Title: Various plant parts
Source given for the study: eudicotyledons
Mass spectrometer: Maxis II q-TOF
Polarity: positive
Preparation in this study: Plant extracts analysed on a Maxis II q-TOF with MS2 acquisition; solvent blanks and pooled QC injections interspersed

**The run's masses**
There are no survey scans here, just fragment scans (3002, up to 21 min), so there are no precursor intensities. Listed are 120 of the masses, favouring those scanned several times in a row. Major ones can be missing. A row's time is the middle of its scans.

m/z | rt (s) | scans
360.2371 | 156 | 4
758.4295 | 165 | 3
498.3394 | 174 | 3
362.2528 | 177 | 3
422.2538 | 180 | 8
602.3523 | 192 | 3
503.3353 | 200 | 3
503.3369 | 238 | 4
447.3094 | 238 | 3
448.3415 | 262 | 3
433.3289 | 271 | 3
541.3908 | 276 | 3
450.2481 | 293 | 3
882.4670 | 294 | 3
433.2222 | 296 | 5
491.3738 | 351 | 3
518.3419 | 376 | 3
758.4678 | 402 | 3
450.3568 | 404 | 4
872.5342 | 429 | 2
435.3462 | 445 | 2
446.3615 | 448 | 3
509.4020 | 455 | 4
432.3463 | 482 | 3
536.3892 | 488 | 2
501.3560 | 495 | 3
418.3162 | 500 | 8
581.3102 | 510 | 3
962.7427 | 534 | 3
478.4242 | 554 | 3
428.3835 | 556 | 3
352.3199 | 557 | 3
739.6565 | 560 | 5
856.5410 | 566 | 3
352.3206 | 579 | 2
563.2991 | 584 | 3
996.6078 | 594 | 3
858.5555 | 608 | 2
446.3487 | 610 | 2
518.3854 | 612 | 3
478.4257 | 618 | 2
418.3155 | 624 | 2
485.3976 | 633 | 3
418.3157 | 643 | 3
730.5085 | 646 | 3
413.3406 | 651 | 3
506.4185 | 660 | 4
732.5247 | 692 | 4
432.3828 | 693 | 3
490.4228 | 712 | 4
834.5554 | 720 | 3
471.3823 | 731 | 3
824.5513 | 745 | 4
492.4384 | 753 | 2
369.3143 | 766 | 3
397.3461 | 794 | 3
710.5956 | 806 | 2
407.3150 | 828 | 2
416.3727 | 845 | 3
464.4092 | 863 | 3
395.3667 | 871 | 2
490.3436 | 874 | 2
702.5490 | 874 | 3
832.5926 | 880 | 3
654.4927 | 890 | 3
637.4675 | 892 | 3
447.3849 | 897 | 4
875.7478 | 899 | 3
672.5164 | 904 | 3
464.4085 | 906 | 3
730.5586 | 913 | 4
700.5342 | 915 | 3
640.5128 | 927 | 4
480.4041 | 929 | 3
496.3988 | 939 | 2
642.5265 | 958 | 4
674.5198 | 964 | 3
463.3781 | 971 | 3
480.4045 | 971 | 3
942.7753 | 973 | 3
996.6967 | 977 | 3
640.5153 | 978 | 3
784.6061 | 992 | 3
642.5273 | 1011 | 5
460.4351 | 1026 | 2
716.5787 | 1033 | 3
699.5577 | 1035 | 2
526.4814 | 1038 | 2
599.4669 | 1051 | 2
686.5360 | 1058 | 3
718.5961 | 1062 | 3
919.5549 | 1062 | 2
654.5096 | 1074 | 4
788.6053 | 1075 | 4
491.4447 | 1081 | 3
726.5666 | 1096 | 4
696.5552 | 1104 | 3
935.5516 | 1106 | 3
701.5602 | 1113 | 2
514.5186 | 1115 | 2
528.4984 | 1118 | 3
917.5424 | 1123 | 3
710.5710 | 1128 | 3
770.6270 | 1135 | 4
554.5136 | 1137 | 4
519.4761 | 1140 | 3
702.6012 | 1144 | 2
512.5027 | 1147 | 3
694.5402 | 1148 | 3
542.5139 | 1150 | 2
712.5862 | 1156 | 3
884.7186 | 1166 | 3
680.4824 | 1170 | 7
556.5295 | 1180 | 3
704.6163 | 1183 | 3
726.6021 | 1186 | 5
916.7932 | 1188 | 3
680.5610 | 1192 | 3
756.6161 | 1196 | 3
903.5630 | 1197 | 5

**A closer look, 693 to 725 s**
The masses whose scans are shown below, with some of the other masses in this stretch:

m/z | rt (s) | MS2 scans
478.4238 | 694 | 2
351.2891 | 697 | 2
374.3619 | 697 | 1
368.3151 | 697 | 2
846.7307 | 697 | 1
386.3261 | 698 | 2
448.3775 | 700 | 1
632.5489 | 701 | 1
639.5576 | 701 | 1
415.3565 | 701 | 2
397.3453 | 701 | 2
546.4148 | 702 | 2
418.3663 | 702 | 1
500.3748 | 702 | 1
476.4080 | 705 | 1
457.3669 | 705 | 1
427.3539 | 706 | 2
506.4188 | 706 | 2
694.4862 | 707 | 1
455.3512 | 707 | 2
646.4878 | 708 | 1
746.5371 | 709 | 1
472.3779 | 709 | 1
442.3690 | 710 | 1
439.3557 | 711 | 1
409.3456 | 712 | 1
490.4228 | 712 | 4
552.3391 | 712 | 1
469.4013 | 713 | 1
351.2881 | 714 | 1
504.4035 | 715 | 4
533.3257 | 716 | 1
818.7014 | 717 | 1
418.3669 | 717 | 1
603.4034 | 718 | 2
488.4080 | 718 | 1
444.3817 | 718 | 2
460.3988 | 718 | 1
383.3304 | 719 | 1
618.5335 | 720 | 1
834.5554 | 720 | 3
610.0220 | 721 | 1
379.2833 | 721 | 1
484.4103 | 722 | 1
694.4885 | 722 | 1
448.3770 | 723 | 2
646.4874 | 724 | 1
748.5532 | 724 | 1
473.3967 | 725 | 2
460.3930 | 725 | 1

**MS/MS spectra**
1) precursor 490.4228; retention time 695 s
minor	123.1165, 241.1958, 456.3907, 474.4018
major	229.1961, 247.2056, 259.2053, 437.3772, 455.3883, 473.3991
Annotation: Ion formula probably C31H56NO3+.
Peak formulas, by exact mass:
- 473.3991: C31H53O3+ loss of NH3
- 455.3883: C31H51O2+ loss of H2O + NH3
- 437.3772: C31H49O+ loss of 2 H2O + NH3
- 259.2053: C18H27O+
- 247.2056: C17H27O+
- 241.1958: C18H25+
- 229.1961: C17H25+

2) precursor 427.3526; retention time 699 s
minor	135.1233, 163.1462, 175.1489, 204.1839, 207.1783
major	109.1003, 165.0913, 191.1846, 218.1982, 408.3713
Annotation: Ion formula probably C29H47O2+. This scan alone may not settle the call.

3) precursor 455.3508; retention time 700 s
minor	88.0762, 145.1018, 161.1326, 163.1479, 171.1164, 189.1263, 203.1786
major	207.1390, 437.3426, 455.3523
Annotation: Composition C30H47O3+; not identified further.
Peak formulas, by exact mass:
- 455.3523: C30H47O3+ precursor
- 437.3426: C30H45O2+ loss of H2O
- 207.1390: C13H19O2+
- 203.1786: C15H23+
- 189.1263: C13H17O+
- 171.1164: C13H15+
- 145.1018: C11H13+

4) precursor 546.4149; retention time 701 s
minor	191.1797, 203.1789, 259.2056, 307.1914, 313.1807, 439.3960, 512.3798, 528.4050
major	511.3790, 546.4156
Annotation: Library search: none. Formula: undetermined. Losses from the precursor: H2O to 528.4050, H2O + NH3 to 511.3790.

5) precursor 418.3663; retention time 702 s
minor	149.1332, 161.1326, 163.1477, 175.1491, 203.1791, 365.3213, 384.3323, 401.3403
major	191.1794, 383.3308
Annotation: C27H48NO2+; most likely C27H44O2 as [M+NH4]+. No structure assigned.
Peak formulas, by exact mass:
- 401.3403: C27H45O2+ loss of NH3
- 383.3308: C27H43O+ loss of H2O + NH3
- 365.3213: C27H41+ loss of 2 H2O + NH3
- 203.1791: C15H23+
- 191.1794: C14H23+

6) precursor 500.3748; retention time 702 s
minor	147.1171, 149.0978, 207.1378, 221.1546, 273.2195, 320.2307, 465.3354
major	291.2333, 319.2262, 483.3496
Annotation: C31H50NO4+; most likely C31H46O4 as [M+NH4]+. No structure assigned.
Peak formulas, by exact mass:
- 483.3496: C31H47O4+ loss of NH3
- 465.3354: C31H45O3+ loss of H2O + NH3
- 319.2262: C20H31O3+
- 291.2333: C19H31O2+
- 273.2195: C19H29O+
- 221.1546: C14H21O2+
- 207.1378: C13H19O2+

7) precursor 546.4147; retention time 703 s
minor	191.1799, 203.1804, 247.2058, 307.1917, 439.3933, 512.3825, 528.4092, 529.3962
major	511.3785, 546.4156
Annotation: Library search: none. Ranked ion formulas (unconfirmed): C33H56NO5+ 0.58. If C33H56NO5+: assigned ions: 528.4092 C33H54NO4+, 511.3785 C33H51O4+, 439.3933 C31H51O+, 307.1917 C18H27O4+, 247.2058 C17H27O+, 203.1804 C15H23+, 191.1799 C14H23+. Losses from the precursor: H2O + NH3 to 511.3785.

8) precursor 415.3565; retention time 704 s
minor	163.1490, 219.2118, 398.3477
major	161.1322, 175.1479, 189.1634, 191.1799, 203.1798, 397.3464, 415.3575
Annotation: Composition C28H47O2+; not identified further.
Peak formulas, by exact mass:
- 415.3575: C28H47O2+ precursor
- 397.3464: C28H45O+ loss of H2O
- 219.2118: C16H27+
- 203.1798: C15H23+
- 191.1799: C14H23+
- 189.1634: C14H21+

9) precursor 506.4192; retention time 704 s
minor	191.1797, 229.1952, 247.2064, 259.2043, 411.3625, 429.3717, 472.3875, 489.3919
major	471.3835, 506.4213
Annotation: Composition C31H56NO4+; not identified further.
Peak formulas, by exact mass:
- 506.4213: C31H56NO4+ precursor
- 489.3919: C31H53O4+ loss of NH3
- 471.3835: C31H51O3+ loss of H2O + NH3
- 429.3717: C29H49O2+ loss of C2H7NO2
- 411.3625: C29H47O+
- 259.2043: C18H27O+
- 247.2064: C17H27O+
- 229.1952: C17H25+
- 191.1797: C14H23+

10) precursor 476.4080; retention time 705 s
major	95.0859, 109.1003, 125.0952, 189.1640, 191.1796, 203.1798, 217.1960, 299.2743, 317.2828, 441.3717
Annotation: Composition C30H54NO3+; not identified further.
Peak formulas, by exact mass:
- 441.3717: C30H49O2+ loss of H2O + NH3
- 317.2828: C22H37O+
- 299.2743: C22H35+
- 217.1960: C16H25+
- 203.1798: C15H23+
- 191.1796: C14H23+
- 189.1640: C14H21+
- 125.0952: C8H13O+
- 109.1003: C8H13+
- 95.0859: C7H11+

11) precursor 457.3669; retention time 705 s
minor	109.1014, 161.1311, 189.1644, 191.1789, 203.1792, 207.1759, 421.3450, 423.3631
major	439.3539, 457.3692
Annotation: Composition C30H49O3+; not identified further.
Peak formulas, by exact mass:
- 457.3692: C30H49O3+ precursor
- 439.3539: C30H47O2+ loss of H2O
- 421.3450: C30H45O+ loss of 2 H2O
- 207.1759: C14H23O+
- 203.1792: C15H23+
- 191.1789: C14H23+
- 189.1644: C14H21+
- 109.1014: C8H13+

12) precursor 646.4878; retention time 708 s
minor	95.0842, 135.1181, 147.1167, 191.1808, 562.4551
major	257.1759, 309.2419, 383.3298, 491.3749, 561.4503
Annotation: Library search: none. Ranked ion formulas (unconfirmed): C35H69NO7P+ 0.09.

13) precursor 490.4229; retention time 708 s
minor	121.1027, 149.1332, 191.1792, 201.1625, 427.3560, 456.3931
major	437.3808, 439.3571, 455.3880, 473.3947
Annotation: C31H56NO3+; most likely C31H52O3 as [M+NH4]+. No structure assigned. This scan alone may not settle the call.
Peak formulas, by exact mass:
- 473.3947: C31H53O3+ loss of NH3
- 455.3880: C31H51O2+ loss of H2O + NH3
- 437.3808: C31H49O+ loss of 2 H2O + NH3
- 427.3560: C29H47O2+
- 201.1625: C15H21+
- 191.1792: C14H23+

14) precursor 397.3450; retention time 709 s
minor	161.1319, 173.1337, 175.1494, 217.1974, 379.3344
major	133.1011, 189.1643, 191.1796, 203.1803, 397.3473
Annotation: Composition C28H45O+; not identified further.
Peak formulas, by exact mass:
- 397.3473: C28H45O+ precursor
- 379.3344: C28H43+ loss of H2O
- 203.1803: C15H23+
- 191.1796: C14H23+
- 189.1643: C14H21+
- 173.1337: C13H17+

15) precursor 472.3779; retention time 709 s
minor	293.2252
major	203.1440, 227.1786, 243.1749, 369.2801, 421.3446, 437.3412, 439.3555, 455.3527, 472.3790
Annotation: Composition C30H50NO3+; not identified further.
Peak formulas, by exact mass:
- 472.3790: C30H50NO3+ precursor
- 455.3527: C30H47O3+ loss of NH3
- 437.3412: C30H45O2+ loss of H2O + NH3
- 369.2801: C25H37O2+
- 243.1749: C17H23O+
- 227.1786: C17H23+
- 203.1440: C14H19O+

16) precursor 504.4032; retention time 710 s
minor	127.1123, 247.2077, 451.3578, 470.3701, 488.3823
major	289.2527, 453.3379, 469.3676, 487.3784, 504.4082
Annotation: C31H54NO4+; most likely C31H50O4 as [M+NH4]+. No structure assigned.
Peak formulas, by exact mass:
- 504.4082: C31H54NO4+ precursor
- 487.3784: C31H51O4+ loss of NH3
- 469.3676: C31H49O3+ loss of H2O + NH3
- 451.3578: C31H47O2+ loss of 2 H2O + NH3
- 289.2527: C20H33O+
- 247.2077: C17H27O+
- 127.1123: C8H15O+

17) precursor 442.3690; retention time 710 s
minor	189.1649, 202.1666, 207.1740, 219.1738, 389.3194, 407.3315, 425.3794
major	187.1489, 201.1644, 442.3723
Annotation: Composition C29H48NO2+; not identified further. Another ion of the same compound would help confirm this.
Peak formulas, by exact mass:
- 442.3723: C29H48NO2+ precursor
- 407.3315: C29H43O+ loss of H2O + NH3
- 389.3194: C29H41+ loss of 2 H2O + NH3
- 219.1738: C15H23O+
- 207.1740: C14H23O+
- 201.1644: C15H21+
- 189.1649: C14H21+
- 187.1489: C14H19+

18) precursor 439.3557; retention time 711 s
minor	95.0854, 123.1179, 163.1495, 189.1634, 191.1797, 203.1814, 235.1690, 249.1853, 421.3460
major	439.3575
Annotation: Composition C30H47O2+; not identified further.
Peak formulas, by exact mass:
- 439.3575: C30H47O2+ precursor
- 421.3460: C30H45O+ loss of H2O
- 249.1853: C16H25O2+
- 235.1690: C15H23O2+
- 203.1814: C15H23+
- 191.1797: C14H23+
- 189.1634: C14H21+
- 95.0854: C7H11+

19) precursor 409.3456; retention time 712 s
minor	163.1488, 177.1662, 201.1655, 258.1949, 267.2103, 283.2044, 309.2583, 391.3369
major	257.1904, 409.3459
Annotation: Ion formula probably C29H45O+. Another ion of the same compound would help confirm this.
Peak formulas, by exact mass:
- 409.3459: C29H45O+ precursor
- 391.3369: C29H43+ loss of H2O
- 309.2583: C23H33+
- 283.2044: C20H27O+
- 267.2103: C20H27+
- 257.1904: C18H25O+
- 201.1655: C15H21+

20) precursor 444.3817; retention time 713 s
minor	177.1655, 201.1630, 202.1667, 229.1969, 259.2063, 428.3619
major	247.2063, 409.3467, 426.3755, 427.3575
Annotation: Ion formula probably C29H50NO2+.
Peak formulas, by exact mass:
- 427.3575: C29H47O2+ loss of NH3
- 426.3755: C29H48NO+ loss of H2O
- 409.3467: C29H45O+ loss of H2O + NH3
- 259.2063: C18H27O+
- 247.2063: C17H27O+
- 229.1969: C17H25+
- 201.1630: C15H21+
- 177.1655: C13H21+

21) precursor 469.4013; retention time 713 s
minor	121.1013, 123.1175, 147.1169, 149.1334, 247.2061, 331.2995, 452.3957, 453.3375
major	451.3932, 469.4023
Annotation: Ion formula probably C32H53O2+.
Peak formulas, by exact mass:
- 469.4023: C32H53O2+ precursor
- 451.3932: C32H51O+ loss of H2O
- 331.2995: C23H39O+
- 247.2061: C17H27O+

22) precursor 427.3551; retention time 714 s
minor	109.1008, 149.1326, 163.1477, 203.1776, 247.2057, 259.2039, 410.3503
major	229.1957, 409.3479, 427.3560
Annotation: Composition C29H47O2+; not identified further.
Peak formulas, by exact mass:
- 427.3560: C29H47O2+ precursor
- 409.3479: C29H45O+ loss of H2O
- 259.2039: C18H27O+
- 247.2057: C17H27O+
- 229.1957: C17H25+
- 203.1776: C15H23+
- 109.1008: C8H13+

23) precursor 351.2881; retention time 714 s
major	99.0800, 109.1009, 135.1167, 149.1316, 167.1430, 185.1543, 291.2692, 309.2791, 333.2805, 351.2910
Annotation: Composition C22H39O3+; not identified further.
Peak formulas, by exact mass:
- 351.2910: C22H39O3+ precursor
- 333.2805: C22H37O2+ loss of H2O
- 309.2791: C20H37O2+ loss of C2H2O
- 291.2692: C20H35O+ loss of C2H4O2
- 185.1543: C11H21O2+
- 167.1430: C11H19O+
- 109.1009: C8H13+
- 99.0800: C6H11O+

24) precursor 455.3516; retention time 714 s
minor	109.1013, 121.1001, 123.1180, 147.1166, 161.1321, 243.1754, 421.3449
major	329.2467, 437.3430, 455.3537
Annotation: Composition C30H47O3+; not identified further.
Peak formulas, by exact mass:
- 455.3537: C30H47O3+ precursor
- 437.3430: C30H45O2+ loss of H2O
- 329.2467: C22H33O2+
- 243.1754: C17H23O+
- 109.1013: C8H13+

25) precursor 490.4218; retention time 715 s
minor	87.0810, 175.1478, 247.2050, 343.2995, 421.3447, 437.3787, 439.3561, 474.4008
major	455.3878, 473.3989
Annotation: C31H56NO3+; most likely C31H52O3 as [M+NH4]+. No structure assigned.
Peak formulas, by exact mass:
- 473.3989: C31H53O3+ loss of NH3
- 455.3878: C31H51O2+ loss of H2O + NH3
- 437.3787: C31H49O+ loss of 2 H2O + NH3
- 343.2995: C24H39O+
- 247.2050: C17H27O+
- 87.0810: C5H11O+

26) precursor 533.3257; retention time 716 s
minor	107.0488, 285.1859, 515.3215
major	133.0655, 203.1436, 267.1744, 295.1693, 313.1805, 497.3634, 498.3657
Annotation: Composition C34H45O5+; not identified further.
Peak formulas, by exact mass:
- 313.1805: C20H25O3+
- 295.1693: C20H23O2+
- 285.1859: C19H25O2+
- 267.1744: C19H23O+
- 203.1436: C14H19O+
- 133.0655: C9H9O+
- 107.0488: C7H7O+

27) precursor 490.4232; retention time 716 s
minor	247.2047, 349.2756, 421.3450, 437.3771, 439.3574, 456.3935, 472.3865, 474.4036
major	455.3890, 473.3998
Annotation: C31H56NO3+; most likely C31H52O3 as [M+NH4]+. No structure assigned.
Peak formulas, by exact mass:
- 473.3998: C31H53O3+ loss of NH3
- 455.3890: C31H51O2+ loss of H2O + NH3
- 437.3771: C31H49O+ loss of 2 H2O + NH3
- 349.2756: C22H37O3+
- 247.2047: C17H27O+

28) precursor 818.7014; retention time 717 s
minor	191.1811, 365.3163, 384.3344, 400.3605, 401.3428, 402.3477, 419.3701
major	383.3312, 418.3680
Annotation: Ion formula probably C54H92NO4+. Another ion of the same compound would help confirm this.
Peak formulas, by exact mass:
- 418.3680: C27H48NO2+
- 401.3428: C27H45O2+
- 400.3605: C27H46NO+
- 383.3312: C27H43O+
- 365.3163: C27H41+
- 191.1811: C14H23+

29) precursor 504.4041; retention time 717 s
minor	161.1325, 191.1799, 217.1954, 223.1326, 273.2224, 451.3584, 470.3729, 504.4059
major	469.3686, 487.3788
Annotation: C31H54NO4+; most likely C31H50O4 as [M+NH4]+. No structure assigned.
Peak formulas, by exact mass:
- 504.4059: C31H54NO4+ precursor
- 487.3788: C31H51O4+ loss of NH3
- 469.3686: C31H49O3+ loss of H2O + NH3
- 451.3584: C31H47O2+ loss of 2 H2O + NH3
- 273.2224: C19H29O+
- 223.1326: C13H19O3+
- 217.1954: C16H25+
- 191.1799: C14H23+

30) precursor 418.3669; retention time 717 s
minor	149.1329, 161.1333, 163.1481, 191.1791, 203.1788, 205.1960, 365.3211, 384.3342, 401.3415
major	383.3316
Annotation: Composition C27H48NO2+; not identified further.
Peak formulas, by exact mass:
- 401.3415: C27H45O2+ loss of NH3
- 383.3316: C27H43O+ loss of H2O + NH3
- 365.3211: C27H41+ loss of 2 H2O + NH3
- 205.1960: C15H25+
- 203.1788: C15H23+
- 191.1791: C14H23+

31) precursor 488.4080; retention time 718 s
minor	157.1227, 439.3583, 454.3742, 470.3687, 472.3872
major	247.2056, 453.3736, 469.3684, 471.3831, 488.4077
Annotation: Ion C31H54NO3+; neutral C31H50O3, RDBE 7; structure open.
Peak formulas, by exact mass:
- 488.4077: C31H54NO3+ precursor
- 471.3831: C31H51O3+ loss of NH3
- 453.3736: C31H49O2+ loss of H2O + NH3
- 439.3583: C30H47O2+
- 247.2056: C17H27O+
- 157.1227: C9H17O2+

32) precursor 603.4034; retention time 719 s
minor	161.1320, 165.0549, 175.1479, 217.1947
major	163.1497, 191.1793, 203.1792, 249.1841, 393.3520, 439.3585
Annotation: Tentatively 3-O-p-Coumaroyloleanolic acid, CC1(C)CCC2(C(=O)O)CCC3(C)C(=CCC4C5(C)CCC(OC(=O)C=Cc6ccc(O)cc6)C(C)(C)C5CCC43C)C2C1 or a related isomer (C39H54O5, [M+H]+).
Peak formulas, by exact mass:
- 439.3585: C30H47O2+
- 393.3520: C29H45+
- 249.1841: C16H25O2+
- 217.1947: C16H25+
- 203.1792: C15H23+
- 191.1793: C14H23+
- 165.0549: C9H9O3+

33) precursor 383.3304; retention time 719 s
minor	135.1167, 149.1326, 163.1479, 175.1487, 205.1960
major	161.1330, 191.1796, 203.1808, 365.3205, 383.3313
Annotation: Composition C27H43O+; not identified further.
Peak formulas, by exact mass:
- 383.3313: C27H43O+ precursor
- 365.3205: C27H41+ loss of H2O
- 205.1960: C15H25+
- 203.1808: C15H23+
- 191.1796: C14H23+

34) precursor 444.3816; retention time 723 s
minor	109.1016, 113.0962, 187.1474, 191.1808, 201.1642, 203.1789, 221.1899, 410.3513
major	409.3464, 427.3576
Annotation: C29H50NO2+; most likely C29H46O2 as [M+NH4]+. No structure assigned.
Peak formulas, by exact mass:
- 427.3576: C29H47O2+ loss of NH3
- 409.3464: C29H45O+ loss of H2O + NH3
- 221.1899: C15H25O+
- 203.1789: C15H23+
- 201.1642: C15H21+
- 191.1808: C14H23+
- 187.1474: C14H19+
- 113.0962: C7H13O+
- 109.1016: C8H13+

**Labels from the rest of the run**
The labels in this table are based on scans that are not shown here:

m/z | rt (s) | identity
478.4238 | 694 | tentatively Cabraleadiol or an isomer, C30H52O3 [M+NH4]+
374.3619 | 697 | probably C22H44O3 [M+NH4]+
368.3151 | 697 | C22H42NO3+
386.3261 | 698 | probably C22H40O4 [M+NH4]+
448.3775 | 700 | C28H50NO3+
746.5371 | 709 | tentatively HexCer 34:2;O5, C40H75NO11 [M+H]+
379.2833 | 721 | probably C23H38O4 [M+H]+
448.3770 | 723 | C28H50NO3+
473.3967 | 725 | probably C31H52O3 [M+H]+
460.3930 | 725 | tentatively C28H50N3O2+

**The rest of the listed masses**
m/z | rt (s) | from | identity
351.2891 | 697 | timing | probably [M+H-H2O]+ of the molecule that gives 386.3261 (C22H40O4)
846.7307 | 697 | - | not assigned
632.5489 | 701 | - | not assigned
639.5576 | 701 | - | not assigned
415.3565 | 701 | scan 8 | C28H47O2+
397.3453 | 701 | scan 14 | C28H45O+
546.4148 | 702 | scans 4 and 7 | not assigned
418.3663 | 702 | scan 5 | probably C27H44O2 [M+NH4]+
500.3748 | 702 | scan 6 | probably C31H46O4 [M+NH4]+
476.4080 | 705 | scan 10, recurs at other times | C30H54NO3+ (perhaps background, or a peak's tail)
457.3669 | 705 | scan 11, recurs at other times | C30H49O3+ (perhaps background, or a peak's tail)
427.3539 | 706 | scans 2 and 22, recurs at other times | tentatively C29H47O2+ (perhaps background, or a peak's tail)
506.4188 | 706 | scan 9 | C31H56NO4+
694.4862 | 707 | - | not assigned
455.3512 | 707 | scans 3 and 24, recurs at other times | C30H47O3+ (perhaps background, or a peak's tail)
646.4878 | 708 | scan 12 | not assigned
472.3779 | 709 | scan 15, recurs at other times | C30H50NO3+ (perhaps background, or a peak's tail)
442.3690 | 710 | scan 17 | probably C29H48NO2+
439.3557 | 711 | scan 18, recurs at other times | C30H47O2+ (perhaps background, or a peak's tail)
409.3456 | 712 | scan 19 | tentatively C29H45O+
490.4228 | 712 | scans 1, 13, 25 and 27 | probably C31H52O3 [M+NH4]+
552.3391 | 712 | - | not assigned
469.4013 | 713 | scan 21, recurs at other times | tentatively C32H53O2+ (perhaps background, or a peak's tail)
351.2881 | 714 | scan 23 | C22H39O3+
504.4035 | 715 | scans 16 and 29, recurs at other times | probably C31H50O4 [M+NH4]+ (perhaps background, or a peak's tail)
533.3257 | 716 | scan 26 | C34H45O5+
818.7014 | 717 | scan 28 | tentatively C54H92NO4+
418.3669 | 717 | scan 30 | C27H48NO2+
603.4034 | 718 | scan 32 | tentatively 3-O-p-Coumaroyloleanolic acid or an isomer, C39H54O5 [M+H]+
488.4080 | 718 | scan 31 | C31H54NO3+
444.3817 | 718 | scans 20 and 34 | probably C29H46O2 [M+NH4]+
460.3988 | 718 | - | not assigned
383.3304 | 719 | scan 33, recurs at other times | C27H43O+ (perhaps background, or a peak's tail)
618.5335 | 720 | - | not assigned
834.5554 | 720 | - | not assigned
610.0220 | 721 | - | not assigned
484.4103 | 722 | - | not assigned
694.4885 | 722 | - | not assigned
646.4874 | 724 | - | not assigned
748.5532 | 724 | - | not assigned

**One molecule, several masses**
- At 698 s, 2 masses probably come from one molecule, C22H40O4: 386.3261 [M+NH4]+ and 351.2891 [M+H-H2O]+.